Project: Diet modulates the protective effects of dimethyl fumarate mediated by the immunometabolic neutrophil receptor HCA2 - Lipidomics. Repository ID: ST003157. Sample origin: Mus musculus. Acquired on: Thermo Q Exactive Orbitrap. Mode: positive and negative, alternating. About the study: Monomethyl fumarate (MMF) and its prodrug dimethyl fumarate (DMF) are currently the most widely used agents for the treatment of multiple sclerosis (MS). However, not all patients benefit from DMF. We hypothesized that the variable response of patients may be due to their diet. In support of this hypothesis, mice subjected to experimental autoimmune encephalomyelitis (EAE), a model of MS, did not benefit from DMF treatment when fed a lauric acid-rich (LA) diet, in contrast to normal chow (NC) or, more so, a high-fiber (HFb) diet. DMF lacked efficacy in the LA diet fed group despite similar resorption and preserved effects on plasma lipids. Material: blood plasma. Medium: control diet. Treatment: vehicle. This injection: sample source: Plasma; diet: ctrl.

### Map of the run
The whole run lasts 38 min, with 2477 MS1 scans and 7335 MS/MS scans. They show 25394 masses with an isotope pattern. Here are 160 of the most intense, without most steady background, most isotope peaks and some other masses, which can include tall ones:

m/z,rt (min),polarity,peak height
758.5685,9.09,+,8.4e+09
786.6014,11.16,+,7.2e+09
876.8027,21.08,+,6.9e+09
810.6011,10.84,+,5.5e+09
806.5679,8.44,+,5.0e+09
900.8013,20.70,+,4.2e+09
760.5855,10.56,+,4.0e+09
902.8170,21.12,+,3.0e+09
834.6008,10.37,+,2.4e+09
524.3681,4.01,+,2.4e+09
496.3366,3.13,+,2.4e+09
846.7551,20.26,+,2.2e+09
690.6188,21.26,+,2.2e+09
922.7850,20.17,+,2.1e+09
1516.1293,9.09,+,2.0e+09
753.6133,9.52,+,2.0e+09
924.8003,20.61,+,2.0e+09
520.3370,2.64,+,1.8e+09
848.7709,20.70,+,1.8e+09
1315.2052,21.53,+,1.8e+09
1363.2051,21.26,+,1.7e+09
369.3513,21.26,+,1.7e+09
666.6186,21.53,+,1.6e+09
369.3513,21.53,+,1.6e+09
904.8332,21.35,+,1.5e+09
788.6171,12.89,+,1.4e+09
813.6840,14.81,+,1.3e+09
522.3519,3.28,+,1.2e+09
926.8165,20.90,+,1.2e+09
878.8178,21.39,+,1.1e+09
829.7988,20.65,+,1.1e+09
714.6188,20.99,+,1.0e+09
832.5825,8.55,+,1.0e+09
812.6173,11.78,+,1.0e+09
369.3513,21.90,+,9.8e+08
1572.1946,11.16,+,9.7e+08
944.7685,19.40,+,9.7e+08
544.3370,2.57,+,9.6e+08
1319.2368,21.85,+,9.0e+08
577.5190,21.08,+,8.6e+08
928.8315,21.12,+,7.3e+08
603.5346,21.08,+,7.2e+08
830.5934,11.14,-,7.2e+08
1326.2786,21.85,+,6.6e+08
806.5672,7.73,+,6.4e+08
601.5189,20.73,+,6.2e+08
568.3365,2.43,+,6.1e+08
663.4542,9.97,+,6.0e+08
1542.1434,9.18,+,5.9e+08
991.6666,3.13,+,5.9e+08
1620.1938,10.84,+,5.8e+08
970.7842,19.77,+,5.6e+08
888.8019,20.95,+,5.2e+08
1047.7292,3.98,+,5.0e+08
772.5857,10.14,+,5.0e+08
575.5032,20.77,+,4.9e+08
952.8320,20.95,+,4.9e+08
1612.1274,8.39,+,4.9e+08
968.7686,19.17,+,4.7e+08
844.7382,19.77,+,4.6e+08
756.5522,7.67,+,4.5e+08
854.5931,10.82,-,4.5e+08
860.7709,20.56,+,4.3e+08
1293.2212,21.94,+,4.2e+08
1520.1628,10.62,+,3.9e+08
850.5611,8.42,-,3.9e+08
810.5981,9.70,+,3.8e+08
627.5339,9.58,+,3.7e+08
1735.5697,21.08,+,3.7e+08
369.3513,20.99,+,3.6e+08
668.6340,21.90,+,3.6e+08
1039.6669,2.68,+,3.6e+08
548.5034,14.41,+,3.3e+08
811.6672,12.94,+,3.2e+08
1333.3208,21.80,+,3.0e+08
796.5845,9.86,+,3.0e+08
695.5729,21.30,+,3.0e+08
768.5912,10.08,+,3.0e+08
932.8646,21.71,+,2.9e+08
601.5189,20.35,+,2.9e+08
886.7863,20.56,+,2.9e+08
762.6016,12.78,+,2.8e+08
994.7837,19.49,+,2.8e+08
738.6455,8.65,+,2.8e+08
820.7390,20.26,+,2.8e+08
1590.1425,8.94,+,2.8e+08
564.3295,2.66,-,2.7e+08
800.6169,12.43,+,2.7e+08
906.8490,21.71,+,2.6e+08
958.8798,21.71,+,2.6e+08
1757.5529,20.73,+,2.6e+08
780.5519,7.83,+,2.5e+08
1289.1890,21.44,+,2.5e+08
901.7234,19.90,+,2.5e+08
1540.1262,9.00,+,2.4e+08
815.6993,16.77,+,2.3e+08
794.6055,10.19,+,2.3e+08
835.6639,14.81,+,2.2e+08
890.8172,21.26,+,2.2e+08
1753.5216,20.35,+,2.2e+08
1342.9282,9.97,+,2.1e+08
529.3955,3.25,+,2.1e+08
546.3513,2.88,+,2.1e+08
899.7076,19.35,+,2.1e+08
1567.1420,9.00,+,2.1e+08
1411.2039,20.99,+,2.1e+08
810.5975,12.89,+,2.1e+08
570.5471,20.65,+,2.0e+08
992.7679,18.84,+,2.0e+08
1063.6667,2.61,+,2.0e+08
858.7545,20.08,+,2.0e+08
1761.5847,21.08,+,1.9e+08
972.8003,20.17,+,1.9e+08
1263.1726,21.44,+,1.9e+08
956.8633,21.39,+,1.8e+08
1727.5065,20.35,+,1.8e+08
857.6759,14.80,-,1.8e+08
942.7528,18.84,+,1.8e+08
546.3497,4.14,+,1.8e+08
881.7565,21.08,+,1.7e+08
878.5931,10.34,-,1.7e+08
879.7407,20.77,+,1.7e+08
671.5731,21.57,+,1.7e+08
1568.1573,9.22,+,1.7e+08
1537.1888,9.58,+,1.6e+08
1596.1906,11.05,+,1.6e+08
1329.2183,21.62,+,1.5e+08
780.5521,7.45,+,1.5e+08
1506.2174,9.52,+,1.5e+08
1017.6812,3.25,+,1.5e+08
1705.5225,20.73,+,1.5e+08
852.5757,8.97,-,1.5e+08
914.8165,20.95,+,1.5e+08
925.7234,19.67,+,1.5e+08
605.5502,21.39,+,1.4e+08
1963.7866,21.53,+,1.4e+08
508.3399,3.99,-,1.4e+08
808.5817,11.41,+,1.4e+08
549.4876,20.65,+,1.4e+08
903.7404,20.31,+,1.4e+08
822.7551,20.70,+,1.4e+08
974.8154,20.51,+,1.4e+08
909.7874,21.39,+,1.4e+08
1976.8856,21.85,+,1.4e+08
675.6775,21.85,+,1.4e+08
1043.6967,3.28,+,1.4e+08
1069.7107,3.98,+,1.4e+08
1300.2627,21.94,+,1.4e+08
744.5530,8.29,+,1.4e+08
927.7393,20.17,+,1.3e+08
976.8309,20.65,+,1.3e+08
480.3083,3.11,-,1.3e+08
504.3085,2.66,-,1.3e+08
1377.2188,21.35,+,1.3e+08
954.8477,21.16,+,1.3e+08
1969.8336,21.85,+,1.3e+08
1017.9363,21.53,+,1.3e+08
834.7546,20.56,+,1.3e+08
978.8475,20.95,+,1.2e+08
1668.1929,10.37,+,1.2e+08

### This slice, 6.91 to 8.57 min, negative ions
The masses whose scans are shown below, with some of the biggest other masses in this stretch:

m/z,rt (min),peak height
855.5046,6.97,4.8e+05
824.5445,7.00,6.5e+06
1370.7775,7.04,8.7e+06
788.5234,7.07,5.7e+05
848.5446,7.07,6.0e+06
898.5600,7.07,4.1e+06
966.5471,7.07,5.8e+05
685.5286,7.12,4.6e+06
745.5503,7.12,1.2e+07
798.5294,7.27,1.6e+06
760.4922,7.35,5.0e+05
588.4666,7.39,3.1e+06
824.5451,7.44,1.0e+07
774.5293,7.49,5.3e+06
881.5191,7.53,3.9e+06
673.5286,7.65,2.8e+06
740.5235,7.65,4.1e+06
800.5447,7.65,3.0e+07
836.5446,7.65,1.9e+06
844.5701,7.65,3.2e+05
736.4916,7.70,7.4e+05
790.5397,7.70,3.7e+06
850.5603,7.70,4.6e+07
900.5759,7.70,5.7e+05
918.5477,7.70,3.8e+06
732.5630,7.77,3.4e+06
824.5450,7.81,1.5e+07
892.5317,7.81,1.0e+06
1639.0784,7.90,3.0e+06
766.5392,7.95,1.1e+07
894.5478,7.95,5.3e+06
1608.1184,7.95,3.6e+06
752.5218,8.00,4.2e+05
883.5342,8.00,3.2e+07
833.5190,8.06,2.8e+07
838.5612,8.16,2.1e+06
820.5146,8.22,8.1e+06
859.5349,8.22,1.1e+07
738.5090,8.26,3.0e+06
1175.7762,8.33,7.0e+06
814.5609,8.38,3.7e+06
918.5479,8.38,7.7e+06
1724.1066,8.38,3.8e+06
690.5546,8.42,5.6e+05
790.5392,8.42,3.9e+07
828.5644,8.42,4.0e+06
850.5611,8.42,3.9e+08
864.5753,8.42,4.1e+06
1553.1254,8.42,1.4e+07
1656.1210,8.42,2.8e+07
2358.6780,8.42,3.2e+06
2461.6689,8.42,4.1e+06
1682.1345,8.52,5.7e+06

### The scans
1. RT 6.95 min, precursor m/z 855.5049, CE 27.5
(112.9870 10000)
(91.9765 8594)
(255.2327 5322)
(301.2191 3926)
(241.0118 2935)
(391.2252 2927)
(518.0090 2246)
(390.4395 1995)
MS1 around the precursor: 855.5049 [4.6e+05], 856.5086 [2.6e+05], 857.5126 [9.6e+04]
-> PI 16:0_20:5, C45H77O13P, [M-H]-; phosphatidylinositol by its class-specific fragments.
Peak formulas, by exact mass: m/z 241.0118 C6H10O8P-; m/z 255.2327 C16H31O2-; m/z 301.2191 C20H29O2-; m/z 391.2252 C19H36O6P-

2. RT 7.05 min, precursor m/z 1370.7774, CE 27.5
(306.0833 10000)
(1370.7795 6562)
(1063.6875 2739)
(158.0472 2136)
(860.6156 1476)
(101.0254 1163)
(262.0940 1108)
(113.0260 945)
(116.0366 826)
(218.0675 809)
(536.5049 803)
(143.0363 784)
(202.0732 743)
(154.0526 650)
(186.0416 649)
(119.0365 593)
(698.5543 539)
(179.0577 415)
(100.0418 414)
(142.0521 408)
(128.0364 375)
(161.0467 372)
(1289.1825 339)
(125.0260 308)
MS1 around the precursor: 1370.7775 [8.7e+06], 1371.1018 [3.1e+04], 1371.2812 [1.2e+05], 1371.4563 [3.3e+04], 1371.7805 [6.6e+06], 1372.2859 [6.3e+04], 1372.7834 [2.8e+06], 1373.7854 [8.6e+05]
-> Ion formula C65H116N3O27-; adduct and structure open. Likely class: Sphingolipids.
Peak formulas, by exact mass: m/z 100.0418 C4H6NO2-; m/z 101.0254 C4H5O3-; m/z 113.0260 C5H5O3-; m/z 116.0366 C4H6NO3-; m/z 119.0365 C4H7O4-; m/z 142.0521 C6H8NO3-; m/z 143.0363 C6H7O4-; m/z 154.0526 C7H8NO3-; m/z 158.0472 C6H8NO4-; m/z 179.0577 C6H11O6-; m/z 186.0416 C7H8NO5-; m/z 202.0732 C8H12NO5-; m/z 218.0675 C8H12NO6-; m/z 262.0940 C10H16NO7-; m/z 306.0833 C11H16NO9-; m/z 1370.7795 C65H116N3O27- (precursor)

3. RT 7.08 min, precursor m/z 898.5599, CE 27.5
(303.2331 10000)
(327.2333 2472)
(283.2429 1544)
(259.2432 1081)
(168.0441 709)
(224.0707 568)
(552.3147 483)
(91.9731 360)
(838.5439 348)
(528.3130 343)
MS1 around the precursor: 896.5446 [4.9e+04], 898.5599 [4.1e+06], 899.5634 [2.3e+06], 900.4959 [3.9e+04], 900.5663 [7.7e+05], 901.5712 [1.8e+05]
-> Fragments are those of a phosphatidylcholine. Mass fits PC 20:4_22:6, C50H80NO8P, as [M+HCOO]-.
Peak formulas, by exact mass: m/z 168.0441 C4H11NO4P-; m/z 259.2432 C19H31-; m/z 283.2429 C21H31-; m/z 303.2331 C20H31O2-; m/z 552.3147 C29H47NO7P-

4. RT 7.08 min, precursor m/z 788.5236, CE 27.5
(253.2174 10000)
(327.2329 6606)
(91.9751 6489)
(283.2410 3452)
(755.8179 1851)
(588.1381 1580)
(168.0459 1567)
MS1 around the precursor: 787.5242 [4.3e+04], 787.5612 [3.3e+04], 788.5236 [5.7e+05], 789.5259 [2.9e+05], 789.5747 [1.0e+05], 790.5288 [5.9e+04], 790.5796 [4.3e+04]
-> Likely formula C45H76NO8P ([M-H]-, ion C45H75NO8P-). Likely class: Glycerophospholipids.
Peak formulas, by exact mass: m/z 168.0459 C11H6NO-; m/z 253.2174 C16H29O2-

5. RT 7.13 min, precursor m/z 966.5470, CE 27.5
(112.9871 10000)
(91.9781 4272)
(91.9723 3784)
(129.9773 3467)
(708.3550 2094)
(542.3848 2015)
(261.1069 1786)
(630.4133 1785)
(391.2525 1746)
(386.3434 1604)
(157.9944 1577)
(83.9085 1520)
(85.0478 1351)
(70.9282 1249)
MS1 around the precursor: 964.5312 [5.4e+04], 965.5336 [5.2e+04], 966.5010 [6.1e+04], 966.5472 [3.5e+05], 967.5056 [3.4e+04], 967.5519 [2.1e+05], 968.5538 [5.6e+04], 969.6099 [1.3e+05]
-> Appears at about the same time as scan 3, and the two masses fit one molecule, C50H80NO8P, as [M+HCOO]- there and [M+HCOO+HCOONa]- here. That would make the ion C52H82NNaO12P-.
Peak formulas, by exact mass: m/z 112.9871 C2H2NaO4-; m/z 129.9773 CHNNaO5-

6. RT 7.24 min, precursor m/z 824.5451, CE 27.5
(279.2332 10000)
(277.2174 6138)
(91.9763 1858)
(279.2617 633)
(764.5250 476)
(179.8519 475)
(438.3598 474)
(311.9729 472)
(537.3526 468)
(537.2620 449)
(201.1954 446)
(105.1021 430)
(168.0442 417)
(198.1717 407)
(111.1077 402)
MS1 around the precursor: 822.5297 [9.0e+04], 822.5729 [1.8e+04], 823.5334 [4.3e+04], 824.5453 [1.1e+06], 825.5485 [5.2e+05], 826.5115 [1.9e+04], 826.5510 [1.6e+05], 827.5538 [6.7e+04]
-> The fragments point to phosphatidylcholine: PC 18:2_18:3, C44H78NO8P, [M+HCOO]-.
Peak formulas, by exact mass: m/z 168.0442 C4H11NO4P-; m/z 277.2174 C18H29O2-; m/z 279.2332 C18H31O2-; m/z 438.3598 C26H48NO4-; m/z 537.2620 C28H42O8P-; m/z 764.5250 C43H75NO8P- loss of C2H4O2

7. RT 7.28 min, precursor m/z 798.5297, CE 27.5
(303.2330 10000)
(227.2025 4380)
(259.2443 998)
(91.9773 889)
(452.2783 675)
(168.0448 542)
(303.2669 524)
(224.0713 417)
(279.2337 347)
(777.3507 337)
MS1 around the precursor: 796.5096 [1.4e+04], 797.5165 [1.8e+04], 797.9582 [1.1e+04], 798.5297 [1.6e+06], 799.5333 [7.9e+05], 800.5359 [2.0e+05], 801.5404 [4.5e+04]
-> Likely formula C42H76NO8P ([M+HCOO]-, ion C43H77NO10P-).
Peak formulas, by exact mass: m/z 227.2025 C14H27O2-; m/z 259.2443 C19H31-; m/z 303.2330 C20H31O2-; m/z 452.2783 C21H43NO7P-

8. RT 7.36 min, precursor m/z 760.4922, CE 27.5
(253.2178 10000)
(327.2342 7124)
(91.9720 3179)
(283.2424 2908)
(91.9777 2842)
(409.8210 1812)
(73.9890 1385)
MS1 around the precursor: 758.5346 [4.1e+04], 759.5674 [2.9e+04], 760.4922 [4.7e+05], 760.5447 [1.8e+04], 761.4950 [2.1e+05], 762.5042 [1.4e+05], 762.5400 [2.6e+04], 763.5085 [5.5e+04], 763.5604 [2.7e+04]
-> Lipid PE 38:7 (C43H72NO8P, [M-H]-); chains and positions are not fixed.
Peak formulas, by exact mass: m/z 73.9890 CNO3-; m/z 253.2178 C16H29O2-; m/z 283.2424 C21H31-

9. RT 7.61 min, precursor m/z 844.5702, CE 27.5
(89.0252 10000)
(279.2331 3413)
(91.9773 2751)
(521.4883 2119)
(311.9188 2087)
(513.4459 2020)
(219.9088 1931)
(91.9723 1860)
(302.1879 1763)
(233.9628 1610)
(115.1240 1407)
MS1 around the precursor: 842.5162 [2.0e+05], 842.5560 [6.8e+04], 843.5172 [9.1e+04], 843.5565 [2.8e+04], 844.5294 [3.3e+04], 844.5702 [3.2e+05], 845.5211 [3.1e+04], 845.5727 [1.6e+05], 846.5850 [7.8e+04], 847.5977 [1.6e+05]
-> By mass alone: 115.1240 C6H15N2-, 89.0252 C3H5O3-. Often a marker: 89.0252 (lactate); isomers are possible. Formula: undetermined. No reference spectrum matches.

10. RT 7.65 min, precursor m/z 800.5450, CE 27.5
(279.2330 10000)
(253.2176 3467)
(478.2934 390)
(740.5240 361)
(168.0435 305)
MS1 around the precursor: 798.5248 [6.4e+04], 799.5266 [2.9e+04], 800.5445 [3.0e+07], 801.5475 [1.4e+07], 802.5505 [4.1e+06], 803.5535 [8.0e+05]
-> The fragments point to phosphatidylcholine: PC 16:1_18:2, C42H78NO8P, [M+HCOO]-. Double-bond positions are not determined.
Peak formulas, by exact mass: m/z 253.2176 C16H29O2-; m/z 279.2330 C18H31O2-

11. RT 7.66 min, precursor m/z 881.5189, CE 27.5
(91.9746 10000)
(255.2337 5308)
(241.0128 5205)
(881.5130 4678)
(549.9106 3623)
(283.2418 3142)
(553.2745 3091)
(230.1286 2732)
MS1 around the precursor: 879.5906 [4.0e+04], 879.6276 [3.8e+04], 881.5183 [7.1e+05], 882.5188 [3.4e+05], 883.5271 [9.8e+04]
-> Likely formula C47H79O13P ([M-H]-, ion C47H78O13P-).
Peak formulas, by exact mass: m/z 241.0128 C6H10O8P-; m/z 255.2337 C16H31O2-; m/z 881.5130 C47H78O13P- (precursor)

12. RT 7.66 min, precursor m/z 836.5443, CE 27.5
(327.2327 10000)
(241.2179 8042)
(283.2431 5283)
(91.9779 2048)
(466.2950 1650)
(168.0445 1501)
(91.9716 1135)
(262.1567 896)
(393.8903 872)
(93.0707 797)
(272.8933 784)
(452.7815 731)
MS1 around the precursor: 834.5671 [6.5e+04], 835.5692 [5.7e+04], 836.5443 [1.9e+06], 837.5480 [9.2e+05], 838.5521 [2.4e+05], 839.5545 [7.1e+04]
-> Comes out with scan 10, and the two masses fit one molecule, C42H78NO8P, as [M+HCOO]- there and [M-H+CH3COONa]- here. Without that clue: Ion formula C46H79NO10P-; adduct and structure open. Likely class: Glycerophospholipids.
Peak formulas, by exact mass: m/z 93.0707 C7H9-; m/z 168.0445 C4H11NO4P-; m/z 241.2179 C15H29O2-; m/z 262.1567 C12H25NO3P-; m/z 283.2431 C21H31-

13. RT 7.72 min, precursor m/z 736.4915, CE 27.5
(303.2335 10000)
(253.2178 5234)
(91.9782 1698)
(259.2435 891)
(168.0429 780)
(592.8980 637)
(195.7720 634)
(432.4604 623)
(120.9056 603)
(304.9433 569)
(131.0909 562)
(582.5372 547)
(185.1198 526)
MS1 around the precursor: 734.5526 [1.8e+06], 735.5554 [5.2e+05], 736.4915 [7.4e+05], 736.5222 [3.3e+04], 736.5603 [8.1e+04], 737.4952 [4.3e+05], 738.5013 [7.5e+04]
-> Likely formula C41H72NO8P ([M-H]-, ion C41H71NO8P-).
Peak formulas, by exact mass: m/z 168.0429 C4H11NO4P-; m/z 185.1198 C10H17O3-; m/z 253.2178 C16H29O2-; m/z 259.2435 C19H31-; m/z 303.2335 C20H31O2-; m/z 432.4604 C30H58N-

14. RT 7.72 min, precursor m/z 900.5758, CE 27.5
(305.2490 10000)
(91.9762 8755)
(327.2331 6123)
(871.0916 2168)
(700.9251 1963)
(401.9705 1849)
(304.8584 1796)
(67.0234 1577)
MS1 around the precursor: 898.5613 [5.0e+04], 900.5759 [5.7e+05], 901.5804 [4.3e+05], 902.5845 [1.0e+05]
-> Ion formula C51H83NO10P-; adduct and structure open. Likely class: Glycerophospholipids.
Peak formulas, by exact mass: m/z 305.2490 C20H33O2-

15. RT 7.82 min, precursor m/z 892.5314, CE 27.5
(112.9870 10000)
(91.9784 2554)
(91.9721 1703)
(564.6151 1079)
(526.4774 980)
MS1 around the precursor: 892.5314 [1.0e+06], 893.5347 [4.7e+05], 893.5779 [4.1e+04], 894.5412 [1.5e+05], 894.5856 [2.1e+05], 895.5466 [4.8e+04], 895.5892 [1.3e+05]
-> Ion formula C46H80NNaO12P-; adduct and structure open. Another ion of the same compound would help confirm this.
Peak formulas, by exact mass: m/z 112.9870 C2H2NaO4-

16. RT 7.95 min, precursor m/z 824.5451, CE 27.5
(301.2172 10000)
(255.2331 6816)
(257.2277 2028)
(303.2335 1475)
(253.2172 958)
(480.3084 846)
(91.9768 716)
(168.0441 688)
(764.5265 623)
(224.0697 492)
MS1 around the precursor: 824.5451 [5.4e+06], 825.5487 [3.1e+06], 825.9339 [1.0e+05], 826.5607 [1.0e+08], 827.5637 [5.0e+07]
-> phosphatidylcholine; PC 16:0_20:5; C44H78NO8P; [M+HCOO]-.
Peak formulas, by exact mass: m/z 168.0441 C4H11NO4P-; m/z 224.0697 C7H15NO5P-; m/z 253.2172 C16H29O2-; m/z 255.2331 C16H31O2-; m/z 257.2277 C19H29-; m/z 301.2172 C20H29O2-; m/z 303.2335 C20H31O2-; m/z 480.3084 C23H47NO7P-; m/z 764.5265 C43H75NO8P- loss of C2H4O2

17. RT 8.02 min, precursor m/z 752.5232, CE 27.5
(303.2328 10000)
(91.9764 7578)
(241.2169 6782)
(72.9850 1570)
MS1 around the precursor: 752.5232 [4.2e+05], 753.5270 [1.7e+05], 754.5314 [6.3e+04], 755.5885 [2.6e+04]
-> Likely formula C42H76NO8P ([M-H]-, ion C42H75NO8P-). Likely class: Glycerophospholipids.
Candidates for C42H76NO8P [M-H]-, with the chance of each: CCC=CCC=CCC=CCC=CCCCCCCC(=O)OC(COC(=O)CCCCCCCCCCCCCC)COP(=O)(O)OCCN(C)C 0.07; CCCCCC=CCC=CCC=CCC=CCCCC(=O)OCC(COP(=O)(O)OCCN(C)C)OC(=O)CCCCCCCCCCCCCC 0.04; other 0.89
Peak formulas, by exact mass: m/z 241.2169 C15H29O2-; m/z 303.2328 C20H31O2-

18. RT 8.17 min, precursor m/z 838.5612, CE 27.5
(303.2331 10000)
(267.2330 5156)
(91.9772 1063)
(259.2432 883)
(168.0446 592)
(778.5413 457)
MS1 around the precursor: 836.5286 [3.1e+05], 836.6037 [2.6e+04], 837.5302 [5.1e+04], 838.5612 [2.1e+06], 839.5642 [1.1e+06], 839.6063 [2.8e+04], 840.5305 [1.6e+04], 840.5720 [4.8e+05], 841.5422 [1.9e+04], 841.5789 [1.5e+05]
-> Lipid: PC 17:1_20:4 (C45H80NO8P, [M+HCOO]-).
Peak formulas, by exact mass: m/z 168.0446 C4H11NO4P-; m/z 259.2432 C19H31-; m/z 267.2330 C17H31O2-; m/z 303.2331 C20H31O2-; m/z 778.5413 C44H77NO8P- loss of C2H4O2

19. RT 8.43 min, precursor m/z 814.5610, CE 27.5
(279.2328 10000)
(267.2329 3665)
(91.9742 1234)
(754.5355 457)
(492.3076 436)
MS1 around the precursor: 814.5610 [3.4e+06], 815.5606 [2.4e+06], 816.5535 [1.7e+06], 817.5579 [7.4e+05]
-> Lipid: PC 17:1_18:2 (C43H80NO8P, [M+HCOO]-).
Peak formulas, by exact mass: m/z 267.2329 C17H31O2-; m/z 279.2328 C18H31O2-; m/z 492.3076 C24H47NO7P-

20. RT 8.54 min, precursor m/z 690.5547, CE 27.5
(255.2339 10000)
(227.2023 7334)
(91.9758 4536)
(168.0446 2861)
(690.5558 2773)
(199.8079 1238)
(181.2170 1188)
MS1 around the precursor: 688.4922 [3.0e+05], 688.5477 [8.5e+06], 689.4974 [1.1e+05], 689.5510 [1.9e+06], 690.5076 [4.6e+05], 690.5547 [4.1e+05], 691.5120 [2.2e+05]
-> Formula candidates: C38H76NO9- 0.28. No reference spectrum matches. The spectrum may be mixed.

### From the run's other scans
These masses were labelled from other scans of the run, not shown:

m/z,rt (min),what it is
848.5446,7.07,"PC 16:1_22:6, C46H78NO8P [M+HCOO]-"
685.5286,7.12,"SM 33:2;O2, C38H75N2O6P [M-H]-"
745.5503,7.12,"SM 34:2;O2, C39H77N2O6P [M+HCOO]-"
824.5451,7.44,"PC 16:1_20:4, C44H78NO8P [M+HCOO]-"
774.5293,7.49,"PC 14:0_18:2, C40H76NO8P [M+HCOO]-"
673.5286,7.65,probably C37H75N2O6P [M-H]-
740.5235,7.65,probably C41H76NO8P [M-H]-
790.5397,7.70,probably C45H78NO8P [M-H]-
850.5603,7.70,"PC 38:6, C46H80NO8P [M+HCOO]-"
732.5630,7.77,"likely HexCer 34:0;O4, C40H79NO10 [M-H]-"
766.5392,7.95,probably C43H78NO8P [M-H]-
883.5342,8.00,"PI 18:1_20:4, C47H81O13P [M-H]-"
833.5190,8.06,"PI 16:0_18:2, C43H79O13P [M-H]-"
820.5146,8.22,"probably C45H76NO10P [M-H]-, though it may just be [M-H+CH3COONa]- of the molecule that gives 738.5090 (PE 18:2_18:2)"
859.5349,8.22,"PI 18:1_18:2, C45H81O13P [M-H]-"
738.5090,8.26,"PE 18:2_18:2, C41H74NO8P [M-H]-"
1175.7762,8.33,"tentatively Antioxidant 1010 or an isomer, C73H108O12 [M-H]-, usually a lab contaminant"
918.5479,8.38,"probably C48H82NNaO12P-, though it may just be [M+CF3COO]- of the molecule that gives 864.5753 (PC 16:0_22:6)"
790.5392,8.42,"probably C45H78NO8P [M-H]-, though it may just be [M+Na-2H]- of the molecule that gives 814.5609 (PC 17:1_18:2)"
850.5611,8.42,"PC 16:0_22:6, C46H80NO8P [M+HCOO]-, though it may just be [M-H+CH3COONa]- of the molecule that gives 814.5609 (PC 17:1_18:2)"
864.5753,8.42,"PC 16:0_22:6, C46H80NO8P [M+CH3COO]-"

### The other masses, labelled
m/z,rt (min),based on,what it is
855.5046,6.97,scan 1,"PI 16:0_20:5, C45H77O13P [M-H]-"
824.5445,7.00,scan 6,"PC 18:2_18:3, C44H78NO8P [M+HCOO]-"
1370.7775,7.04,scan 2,C65H116N3O27-
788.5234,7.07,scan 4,probably C45H76NO8P [M-H]-
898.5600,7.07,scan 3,"PC 20:4_22:6, C50H80NO8P [M+HCOO]-"
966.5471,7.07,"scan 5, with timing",probably [M+HCOO+HCOONa]- of the molecule that gives 898.5600 (PC 20:4_22:6)
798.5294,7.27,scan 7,probably C42H76NO8P [M+HCOO]-
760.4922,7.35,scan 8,"PE 38:7, C43H72NO8P [M-H]-"
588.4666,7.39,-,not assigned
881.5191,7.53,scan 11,probably C47H79O13P [M-H]-
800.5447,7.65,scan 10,"PC 16:1_18:2, C42H78NO8P [M+HCOO]-"
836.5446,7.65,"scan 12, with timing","C46H79NO10P-, though it may just be [M-H+CH3COONa]- of the molecule that gives 800.5447 (PC 16:1_18:2)"
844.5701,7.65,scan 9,not assigned
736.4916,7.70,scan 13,probably C41H72NO8P [M-H]-
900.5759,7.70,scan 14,C51H83NO10P-
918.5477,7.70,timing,probably [M+HCOO+HCOONa]- of the molecule that gives 850.5603 (PC 38:6)
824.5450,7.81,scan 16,"PC 16:0_20:5, C44H78NO8P [M+HCOO]-"
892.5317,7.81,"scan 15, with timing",probably [M+HCOO+HCOONa]- of the molecule that gives 824.5450 (PC 16:0_20:5)
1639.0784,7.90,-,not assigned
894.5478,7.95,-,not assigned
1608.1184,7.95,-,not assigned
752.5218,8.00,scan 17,probably C42H76NO8P [M-H]-
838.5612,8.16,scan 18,"PC 17:1_20:4, C45H80NO8P [M+HCOO]-"
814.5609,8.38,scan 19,"PC 17:1_18:2, C43H80NO8P [M+HCOO]-"
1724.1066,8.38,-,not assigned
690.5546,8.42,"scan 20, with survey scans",probably an isotope peak of 687.5446
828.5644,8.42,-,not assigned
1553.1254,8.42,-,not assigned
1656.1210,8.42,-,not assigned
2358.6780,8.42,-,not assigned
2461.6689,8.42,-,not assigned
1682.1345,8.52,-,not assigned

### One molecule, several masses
- At 7.07 min, 2 masses probably come from one molecule, PC 20:4_22:6 (C50H80NO8P): 898.5600 [M+HCOO]- and 966.5471 [M+HCOO+HCOONa]-.
- At 7.70 min, 2 masses probably come from one molecule, PC 38:6 (C46H80NO8P): 850.5603 [M+HCOO]- and 918.5477 [M+HCOO+HCOONa]-.
- At 7.81 min, 2 masses probably come from one molecule, PC 16:0_20:5 (C44H78NO8P): 824.5450 [M+HCOO]- and 892.5317 [M+HCOO+HCOONa]-.